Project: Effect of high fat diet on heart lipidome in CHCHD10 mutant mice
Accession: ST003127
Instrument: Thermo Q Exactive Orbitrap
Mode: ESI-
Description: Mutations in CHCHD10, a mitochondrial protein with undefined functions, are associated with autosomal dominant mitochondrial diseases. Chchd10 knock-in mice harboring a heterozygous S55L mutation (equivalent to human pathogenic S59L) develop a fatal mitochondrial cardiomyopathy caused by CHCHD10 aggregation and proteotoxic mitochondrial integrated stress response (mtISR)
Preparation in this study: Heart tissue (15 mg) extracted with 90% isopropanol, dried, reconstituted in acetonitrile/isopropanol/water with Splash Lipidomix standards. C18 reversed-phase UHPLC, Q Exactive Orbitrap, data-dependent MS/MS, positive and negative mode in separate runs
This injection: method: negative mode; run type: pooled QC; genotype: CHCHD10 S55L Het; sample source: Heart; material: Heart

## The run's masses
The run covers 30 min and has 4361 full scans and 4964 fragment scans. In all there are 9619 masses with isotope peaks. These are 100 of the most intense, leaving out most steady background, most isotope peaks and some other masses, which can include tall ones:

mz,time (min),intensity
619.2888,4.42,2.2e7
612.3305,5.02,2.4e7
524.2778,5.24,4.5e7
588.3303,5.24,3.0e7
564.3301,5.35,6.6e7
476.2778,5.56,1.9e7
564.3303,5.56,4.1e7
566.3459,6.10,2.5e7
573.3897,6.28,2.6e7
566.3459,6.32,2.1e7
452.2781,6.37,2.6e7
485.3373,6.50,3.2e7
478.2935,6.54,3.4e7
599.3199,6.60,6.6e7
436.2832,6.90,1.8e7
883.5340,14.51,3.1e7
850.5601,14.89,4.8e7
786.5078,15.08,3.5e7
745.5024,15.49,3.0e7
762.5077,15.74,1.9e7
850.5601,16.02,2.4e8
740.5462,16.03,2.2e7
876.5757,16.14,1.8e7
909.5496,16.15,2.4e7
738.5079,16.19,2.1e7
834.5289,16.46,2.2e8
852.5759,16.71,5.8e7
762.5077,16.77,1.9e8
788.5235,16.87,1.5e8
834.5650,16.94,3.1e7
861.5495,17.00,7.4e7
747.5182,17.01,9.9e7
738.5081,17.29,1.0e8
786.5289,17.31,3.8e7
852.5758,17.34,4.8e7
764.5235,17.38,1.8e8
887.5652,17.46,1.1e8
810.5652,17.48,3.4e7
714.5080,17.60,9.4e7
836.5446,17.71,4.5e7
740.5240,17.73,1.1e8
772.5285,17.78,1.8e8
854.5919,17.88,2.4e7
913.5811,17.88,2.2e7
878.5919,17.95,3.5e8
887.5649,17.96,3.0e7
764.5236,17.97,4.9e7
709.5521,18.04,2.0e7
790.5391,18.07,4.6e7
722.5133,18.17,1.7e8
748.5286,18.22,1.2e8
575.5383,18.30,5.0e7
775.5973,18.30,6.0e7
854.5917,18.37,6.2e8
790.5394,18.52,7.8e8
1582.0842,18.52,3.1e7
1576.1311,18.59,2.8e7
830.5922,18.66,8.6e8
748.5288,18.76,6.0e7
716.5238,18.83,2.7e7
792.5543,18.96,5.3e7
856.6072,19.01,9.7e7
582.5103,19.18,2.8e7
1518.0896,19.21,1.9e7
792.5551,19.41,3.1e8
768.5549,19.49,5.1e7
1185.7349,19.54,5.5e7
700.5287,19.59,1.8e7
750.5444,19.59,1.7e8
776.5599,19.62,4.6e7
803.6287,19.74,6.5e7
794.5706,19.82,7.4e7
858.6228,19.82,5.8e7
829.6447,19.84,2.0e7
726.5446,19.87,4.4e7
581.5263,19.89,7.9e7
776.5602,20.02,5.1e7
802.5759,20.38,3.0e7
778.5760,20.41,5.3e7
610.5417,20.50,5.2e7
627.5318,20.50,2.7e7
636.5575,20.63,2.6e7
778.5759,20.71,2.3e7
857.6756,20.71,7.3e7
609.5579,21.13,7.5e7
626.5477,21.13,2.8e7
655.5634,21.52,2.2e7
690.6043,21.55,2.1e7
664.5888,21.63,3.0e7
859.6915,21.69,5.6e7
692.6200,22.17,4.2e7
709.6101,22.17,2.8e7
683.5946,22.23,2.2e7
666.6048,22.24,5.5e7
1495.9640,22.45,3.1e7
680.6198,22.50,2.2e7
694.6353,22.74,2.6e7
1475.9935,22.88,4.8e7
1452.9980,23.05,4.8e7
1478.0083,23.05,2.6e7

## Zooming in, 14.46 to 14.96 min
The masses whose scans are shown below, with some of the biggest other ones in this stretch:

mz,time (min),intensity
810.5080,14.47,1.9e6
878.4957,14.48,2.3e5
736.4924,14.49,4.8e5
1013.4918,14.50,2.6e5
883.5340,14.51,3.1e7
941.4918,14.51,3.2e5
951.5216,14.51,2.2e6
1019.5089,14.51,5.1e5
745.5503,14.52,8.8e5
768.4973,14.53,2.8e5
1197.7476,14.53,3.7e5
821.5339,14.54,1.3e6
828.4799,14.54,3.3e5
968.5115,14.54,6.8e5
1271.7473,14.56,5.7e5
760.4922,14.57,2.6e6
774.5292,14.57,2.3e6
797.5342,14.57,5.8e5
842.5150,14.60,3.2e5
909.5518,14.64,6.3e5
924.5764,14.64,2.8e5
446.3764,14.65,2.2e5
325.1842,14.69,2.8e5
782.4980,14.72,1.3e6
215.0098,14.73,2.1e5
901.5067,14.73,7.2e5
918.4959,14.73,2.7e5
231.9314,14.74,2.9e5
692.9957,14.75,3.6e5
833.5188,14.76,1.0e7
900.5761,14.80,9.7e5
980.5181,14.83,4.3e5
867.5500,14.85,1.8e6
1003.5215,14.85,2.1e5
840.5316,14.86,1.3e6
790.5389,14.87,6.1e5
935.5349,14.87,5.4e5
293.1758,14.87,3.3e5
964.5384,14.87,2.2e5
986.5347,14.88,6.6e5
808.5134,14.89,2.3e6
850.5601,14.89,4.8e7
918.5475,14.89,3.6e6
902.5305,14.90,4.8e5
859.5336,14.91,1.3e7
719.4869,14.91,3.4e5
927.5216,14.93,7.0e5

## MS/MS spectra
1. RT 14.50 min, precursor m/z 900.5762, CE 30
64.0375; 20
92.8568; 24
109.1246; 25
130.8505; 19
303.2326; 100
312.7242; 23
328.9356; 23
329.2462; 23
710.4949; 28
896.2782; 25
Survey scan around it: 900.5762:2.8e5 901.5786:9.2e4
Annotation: Probably PC 42:9, C50H82NO8P, as [M+HCOO]-. Much of the strong signal is not assigned to this ion.

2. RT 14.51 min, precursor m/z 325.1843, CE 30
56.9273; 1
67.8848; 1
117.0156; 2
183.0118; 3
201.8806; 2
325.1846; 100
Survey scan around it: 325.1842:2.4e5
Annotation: Best ion formula, uncertain: C18H29O3S-.

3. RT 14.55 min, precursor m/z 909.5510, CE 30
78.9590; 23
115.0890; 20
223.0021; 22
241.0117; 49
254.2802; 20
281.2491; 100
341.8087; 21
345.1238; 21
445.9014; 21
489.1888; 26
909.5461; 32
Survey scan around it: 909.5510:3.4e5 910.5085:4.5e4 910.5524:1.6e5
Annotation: Probably PI 40:6, C49H83O13P, as [M-H]-.
Peaks: m/z 909.5461 C49H82O13P- (precursor) | m/z 489.1888 C22H34O10P- | m/z 281.2491 C18H33O2- | m/z 241.0117 C6H10O8P- | m/z 223.0021 C6H8O7P- | m/z 78.9590 O3P-

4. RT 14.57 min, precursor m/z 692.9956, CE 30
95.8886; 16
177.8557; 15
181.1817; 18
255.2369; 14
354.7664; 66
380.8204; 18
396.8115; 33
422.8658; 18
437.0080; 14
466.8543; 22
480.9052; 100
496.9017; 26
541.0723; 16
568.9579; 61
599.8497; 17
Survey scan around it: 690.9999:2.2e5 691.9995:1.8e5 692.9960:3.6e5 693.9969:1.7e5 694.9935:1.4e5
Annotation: Reads as inorganic or metal-containing ion.

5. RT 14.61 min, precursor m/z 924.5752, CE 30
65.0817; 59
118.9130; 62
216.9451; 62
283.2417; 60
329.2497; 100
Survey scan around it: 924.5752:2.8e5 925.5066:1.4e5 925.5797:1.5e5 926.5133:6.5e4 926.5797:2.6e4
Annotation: Best ion formula, uncertain: C53H83NO10P-. Much of the strong signal is not assigned to this ion.

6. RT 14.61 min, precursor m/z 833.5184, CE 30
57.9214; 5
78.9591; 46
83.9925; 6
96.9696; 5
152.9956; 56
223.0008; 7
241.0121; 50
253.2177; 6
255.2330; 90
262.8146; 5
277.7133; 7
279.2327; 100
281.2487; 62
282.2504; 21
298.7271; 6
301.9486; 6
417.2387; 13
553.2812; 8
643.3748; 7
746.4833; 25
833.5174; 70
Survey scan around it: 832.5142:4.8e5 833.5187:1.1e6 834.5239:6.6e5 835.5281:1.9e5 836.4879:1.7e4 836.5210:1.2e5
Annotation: phosphatidylinositol; PI 16:0_18:2; C43H79O13P; [M-H]-. Double-bond positions are not determined.
Peaks: m/z 833.5174 C43H78O13P- (precursor) | m/z 281.2487 C18H33O2- | m/z 279.2327 C18H31O2- | m/z 255.2330 C16H31O2- | m/z 253.2177 C16H29O2- | m/z 241.0121 C6H10O8P- | m/z 223.0008 C6H8O7P- | m/z 152.9956 C3H6O5P- | m/z 96.9696 H2O4P- | m/z 78.9591 O3P-

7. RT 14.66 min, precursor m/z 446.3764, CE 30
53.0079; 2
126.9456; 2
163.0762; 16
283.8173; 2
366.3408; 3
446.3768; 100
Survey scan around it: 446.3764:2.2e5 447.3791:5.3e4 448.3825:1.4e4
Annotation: Formula candidates: C25H53NO3P- 0.09.

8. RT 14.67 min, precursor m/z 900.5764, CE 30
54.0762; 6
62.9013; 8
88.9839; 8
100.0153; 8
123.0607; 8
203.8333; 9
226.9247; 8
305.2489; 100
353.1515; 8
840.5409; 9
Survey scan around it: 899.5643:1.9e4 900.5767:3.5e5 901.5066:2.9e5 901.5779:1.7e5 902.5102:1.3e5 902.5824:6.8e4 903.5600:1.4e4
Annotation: Probably PC 42:9, C50H82NO8P, as [M+HCOO]-.
Peaks: m/z 353.1515 C18H26O5P- | m/z 305.2489 C20H33O2-

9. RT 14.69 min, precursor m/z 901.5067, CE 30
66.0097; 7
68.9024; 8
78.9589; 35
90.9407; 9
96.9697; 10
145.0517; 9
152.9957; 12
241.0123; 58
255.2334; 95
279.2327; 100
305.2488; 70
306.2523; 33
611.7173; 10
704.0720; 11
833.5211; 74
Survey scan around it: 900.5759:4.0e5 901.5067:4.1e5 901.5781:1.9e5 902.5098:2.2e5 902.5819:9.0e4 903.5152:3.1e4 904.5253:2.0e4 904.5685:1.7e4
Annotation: Comes out with scan 6, and the two masses fit one molecule, C43H79O13P, as [M-H]- there and [M-H+HCOONa]- here. Tentatively the lipid PI 34:2 (C43H79O13P, [M-H+HCOONa]-). This ion alone may not settle the call.
Peaks: m/z 833.5211 C43H78O13P- | m/z 305.2488 C20H33O2- | m/z 279.2327 C18H31O2- | m/z 255.2334 C16H31O2- | m/z 96.9697 H2O4P- | m/z 78.9589 O3P-

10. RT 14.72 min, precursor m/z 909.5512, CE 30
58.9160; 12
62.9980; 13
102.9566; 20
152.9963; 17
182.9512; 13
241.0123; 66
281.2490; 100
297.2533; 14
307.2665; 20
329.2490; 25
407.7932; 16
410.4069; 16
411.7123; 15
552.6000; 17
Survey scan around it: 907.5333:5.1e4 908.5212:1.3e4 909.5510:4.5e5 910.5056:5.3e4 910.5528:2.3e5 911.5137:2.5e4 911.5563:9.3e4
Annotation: PI 18:1_22:5, C49H83O13P, [M-H]-; phosphatidylinositol by its class-specific fragments.
Peaks: m/z 329.2490 C22H33O2- | m/z 281.2490 C18H33O2- | m/z 241.0123 C6H10O8P- | m/z 152.9963 C3H6O5P-

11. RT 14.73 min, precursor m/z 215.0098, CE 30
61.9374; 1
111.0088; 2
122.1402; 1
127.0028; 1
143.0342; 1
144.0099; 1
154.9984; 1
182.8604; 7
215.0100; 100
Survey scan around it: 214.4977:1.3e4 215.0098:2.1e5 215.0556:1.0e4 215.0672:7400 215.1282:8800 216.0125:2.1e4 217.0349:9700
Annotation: Best ion formula, uncertain: C10H3N2O4-. This scan alone may not settle the call.

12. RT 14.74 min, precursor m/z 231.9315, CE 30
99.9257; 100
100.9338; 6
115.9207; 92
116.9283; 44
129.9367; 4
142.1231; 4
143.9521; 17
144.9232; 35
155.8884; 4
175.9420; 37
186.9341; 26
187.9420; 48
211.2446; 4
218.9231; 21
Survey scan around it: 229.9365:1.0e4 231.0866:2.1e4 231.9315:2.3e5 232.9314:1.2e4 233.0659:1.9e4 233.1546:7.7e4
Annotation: Reads as inorganic or metal-containing ion.

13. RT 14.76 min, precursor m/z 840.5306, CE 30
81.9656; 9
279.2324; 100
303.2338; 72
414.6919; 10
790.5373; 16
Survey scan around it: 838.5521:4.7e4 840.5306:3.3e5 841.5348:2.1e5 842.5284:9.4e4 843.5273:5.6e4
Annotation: [M+Cl]- of PC 38:6, C46H80NO8P.
Peaks: m/z 303.2338 C20H31O2- | m/z 279.2324 C18H31O2-

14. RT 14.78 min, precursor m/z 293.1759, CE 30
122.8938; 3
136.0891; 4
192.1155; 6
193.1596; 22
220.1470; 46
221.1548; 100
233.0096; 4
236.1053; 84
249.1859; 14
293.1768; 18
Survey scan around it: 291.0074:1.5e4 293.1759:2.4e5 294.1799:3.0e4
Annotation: The ion is C17H25O4-.
Peaks: m/z 293.1768 C17H25O4- (precursor) | m/z 249.1859 C16H25O2- | m/z 236.1053 C13H16O4-• | m/z 221.1548 C14H21O2- | m/z 220.1470 C14H20O2-• | m/z 193.1596 C13H21O-

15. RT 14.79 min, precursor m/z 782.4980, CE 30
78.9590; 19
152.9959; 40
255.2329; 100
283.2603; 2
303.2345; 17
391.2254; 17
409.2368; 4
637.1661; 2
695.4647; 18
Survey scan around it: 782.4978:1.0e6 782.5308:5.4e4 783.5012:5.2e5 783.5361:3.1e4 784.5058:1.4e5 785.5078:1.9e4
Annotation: Level 3: PS 16:0_20:4 | C42H74NO10P | [M-H]-.
Peaks: m/z 695.4647 C39H68O8P- | m/z 391.2254 C19H36O6P- | m/z 255.2329 C16H31O2- | m/z 152.9959 C3H6O5P- | m/z 78.9590 O3P-

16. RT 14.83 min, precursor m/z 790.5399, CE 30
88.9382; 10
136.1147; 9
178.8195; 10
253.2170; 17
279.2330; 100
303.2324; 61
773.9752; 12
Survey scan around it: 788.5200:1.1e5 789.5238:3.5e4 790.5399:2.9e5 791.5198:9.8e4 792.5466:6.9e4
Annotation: Likely formula C45H78NO8P ([M-H]-, ion C45H77NO8P-).
Peaks: m/z 303.2324 C20H31O2- | m/z 279.2330 C18H31O2- | m/z 253.2170 C16H29O2-

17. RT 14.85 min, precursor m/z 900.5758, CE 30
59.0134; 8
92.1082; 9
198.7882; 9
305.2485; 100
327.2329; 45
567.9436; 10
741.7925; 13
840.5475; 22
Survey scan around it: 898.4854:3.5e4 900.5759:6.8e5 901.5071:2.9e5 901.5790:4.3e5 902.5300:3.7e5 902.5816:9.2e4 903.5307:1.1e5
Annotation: The ion is C51H83NO10P-.
Peaks: m/z 327.2329 C22H31O2- | m/z 305.2485 C20H33O2- | m/z 59.0134 C2H3O2-

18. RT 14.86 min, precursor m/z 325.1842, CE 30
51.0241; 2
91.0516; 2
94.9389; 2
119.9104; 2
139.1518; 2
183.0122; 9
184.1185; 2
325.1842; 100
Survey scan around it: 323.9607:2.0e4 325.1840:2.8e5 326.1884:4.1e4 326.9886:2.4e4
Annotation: Likely formula C18H30O3S ([M-H]-, ion C18H29O3S-). This scan alone may not settle the call.
Possible structures for C18H30O3S [M-H]- (probability): Dodecylbenzenesulfonic acid, CCCCCCCCCCCCc1ccc(S(=O)(=O)O)cc1: 23% | 4-dodecan-3-ylbenzenesulfonic acid, CCCCCCCCCC(CC)c1ccc(S(=O)(=O)O)cc1: 7% | 2-dodecylbenzenesulfonic acid, CCCCCCCCCCCCc1ccccc1S(=O)(=O)O: 3% | not listed: 67%
Peaks: m/z 325.1842 C18H29O3S- (precursor) | m/z 183.0122 C8H7O3S- | m/z 51.0241 C4H3-

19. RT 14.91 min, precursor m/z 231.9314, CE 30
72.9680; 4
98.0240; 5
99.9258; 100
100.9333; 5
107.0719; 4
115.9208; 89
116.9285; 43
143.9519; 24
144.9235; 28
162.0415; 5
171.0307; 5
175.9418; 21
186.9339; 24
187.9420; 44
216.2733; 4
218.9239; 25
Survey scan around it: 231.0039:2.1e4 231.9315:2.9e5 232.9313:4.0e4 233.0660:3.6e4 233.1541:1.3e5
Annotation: Reads as inorganic or metal-containing ion.

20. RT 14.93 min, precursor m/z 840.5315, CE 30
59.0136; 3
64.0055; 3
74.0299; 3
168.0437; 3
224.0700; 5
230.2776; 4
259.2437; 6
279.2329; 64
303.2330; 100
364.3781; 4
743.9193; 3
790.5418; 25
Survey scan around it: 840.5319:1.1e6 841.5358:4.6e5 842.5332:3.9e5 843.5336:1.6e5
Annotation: [M+Cl]- of PC 38:6, C46H80NO8P.
Peaks: m/z 303.2330 C20H31O2- | m/z 279.2329 C18H31O2- | m/z 259.2437 C19H31-

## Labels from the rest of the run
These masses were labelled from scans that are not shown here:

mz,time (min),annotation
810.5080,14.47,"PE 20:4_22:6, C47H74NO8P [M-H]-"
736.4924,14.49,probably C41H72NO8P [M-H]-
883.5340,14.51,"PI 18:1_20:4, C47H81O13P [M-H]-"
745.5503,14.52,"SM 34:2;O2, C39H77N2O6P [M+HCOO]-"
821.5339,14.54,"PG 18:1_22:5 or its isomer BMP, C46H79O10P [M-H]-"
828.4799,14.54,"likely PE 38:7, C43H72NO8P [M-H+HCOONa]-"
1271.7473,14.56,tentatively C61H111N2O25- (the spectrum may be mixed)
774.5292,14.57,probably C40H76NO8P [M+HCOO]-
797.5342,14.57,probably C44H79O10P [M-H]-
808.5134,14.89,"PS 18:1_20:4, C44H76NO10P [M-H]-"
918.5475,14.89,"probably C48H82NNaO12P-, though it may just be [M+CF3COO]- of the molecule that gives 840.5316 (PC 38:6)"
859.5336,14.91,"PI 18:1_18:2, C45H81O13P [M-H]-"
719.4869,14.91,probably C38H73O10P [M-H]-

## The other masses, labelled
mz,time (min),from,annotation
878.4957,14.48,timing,probably [M-H+HCOONa]- of the molecule that gives 810.5080 (PE 20:4_22:6)
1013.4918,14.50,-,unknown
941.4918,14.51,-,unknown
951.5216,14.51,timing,probably [M-H+HCOONa]- of the molecule that gives 883.5340 (PI 18:1_20:4)
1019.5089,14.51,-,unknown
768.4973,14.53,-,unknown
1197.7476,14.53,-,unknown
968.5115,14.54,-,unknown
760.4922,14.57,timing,probably [M-H]- of the molecule that gives 828.4799 (likely PE 38:7)
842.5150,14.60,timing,probably [M+HCOO+HCOONa]- of the molecule that gives 774.5292 (C40H76NO8P)
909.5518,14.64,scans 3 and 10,"likely PI 40:6, C49H83O13P [M-H]-"
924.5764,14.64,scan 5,tentatively C53H83NO10P- (the spectrum may be mixed)
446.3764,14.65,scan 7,unknown
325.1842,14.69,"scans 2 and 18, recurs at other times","probably C18H30O3S [M-H]- (perhaps background, or a peak's tail)"
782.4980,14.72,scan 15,"PS 16:0_20:4, C42H74NO10P [M-H]-"
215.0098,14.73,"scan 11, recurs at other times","tentatively C10H3N2O4- (perhaps background, or a peak's tail)"
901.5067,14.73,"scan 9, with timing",probably [M-H+HCOONa]- of the molecule that gives 833.5188 (PI 16:0_18:2)
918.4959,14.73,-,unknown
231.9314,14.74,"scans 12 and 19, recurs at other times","probably an inorganic or metal-containing ion (perhaps background, or a peak's tail)"
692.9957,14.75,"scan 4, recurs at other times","probably an inorganic or metal-containing ion (perhaps background, or a peak's tail)"
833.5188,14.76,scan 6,"PI 16:0_18:2, C43H79O13P [M-H]-"
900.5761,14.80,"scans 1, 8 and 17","likely PC 42:9, C50H82NO8P [M+HCOO]- (the spectrum may be mixed)"
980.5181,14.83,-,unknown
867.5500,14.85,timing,probably [M+NO3]- of the molecule that gives 840.5316 (PC 38:6)
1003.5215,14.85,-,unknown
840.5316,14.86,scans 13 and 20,"PC 38:6, C46H80NO8P [M+Cl]-"
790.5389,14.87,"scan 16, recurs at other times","probably C45H78NO8P [M-H]- (perhaps background, or a peak's tail)"
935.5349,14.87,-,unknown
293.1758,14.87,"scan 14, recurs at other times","C17H25O4- (perhaps background, or a peak's tail)"
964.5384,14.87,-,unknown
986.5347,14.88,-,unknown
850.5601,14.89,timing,probably [M+HCOO]- of the molecule that gives 840.5316 (PC 38:6)
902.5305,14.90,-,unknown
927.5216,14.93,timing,probably [M-H+HCOONa]- of the molecule that gives 859.5336 (PI 18:1_18:2)

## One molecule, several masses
- At 14.47 min, 2 masses probably come from one molecule, PE 20:4_22:6 (C47H74NO8P): 810.5080 [M-H]- and 878.4957 [M-H+HCOONa]-.
- At 14.51 min, 2 masses probably come from one molecule, PI 18:1_20:4 (C47H81O13P): 883.5340 [M-H]- and 951.5216 [M-H+HCOONa]-.
- At 14.54 min, 2 masses probably come from one molecule, likely PE 38:7 (C43H72NO8P): 828.4799 [M-H+HCOONa]- and 760.4922 [M-H]-.
- At 14.57 min, 2 masses probably come from one molecule, C40H76NO8P: 774.5292 [M+HCOO]- and 842.5150 [M+HCOO+HCOONa]-.
- At 14.76 min, 2 masses probably come from one molecule, PI 16:0_18:2 (C43H79O13P): 833.5188 [M-H]- and 901.5067 [M-H+HCOONa]-.
- At 14.86 min, 3 masses probably come from one molecule, PC 38:6 (C46H80NO8P): 840.5316 [M+Cl]-, 850.5601 [M+HCOO]- and 867.5500 [M+NO3]-.
- At 14.91 min, 2 masses probably come from one molecule, PI 18:1_18:2 (C45H81O13P): 859.5336 [M-H]- and 927.5216 [M-H+HCOONa]-.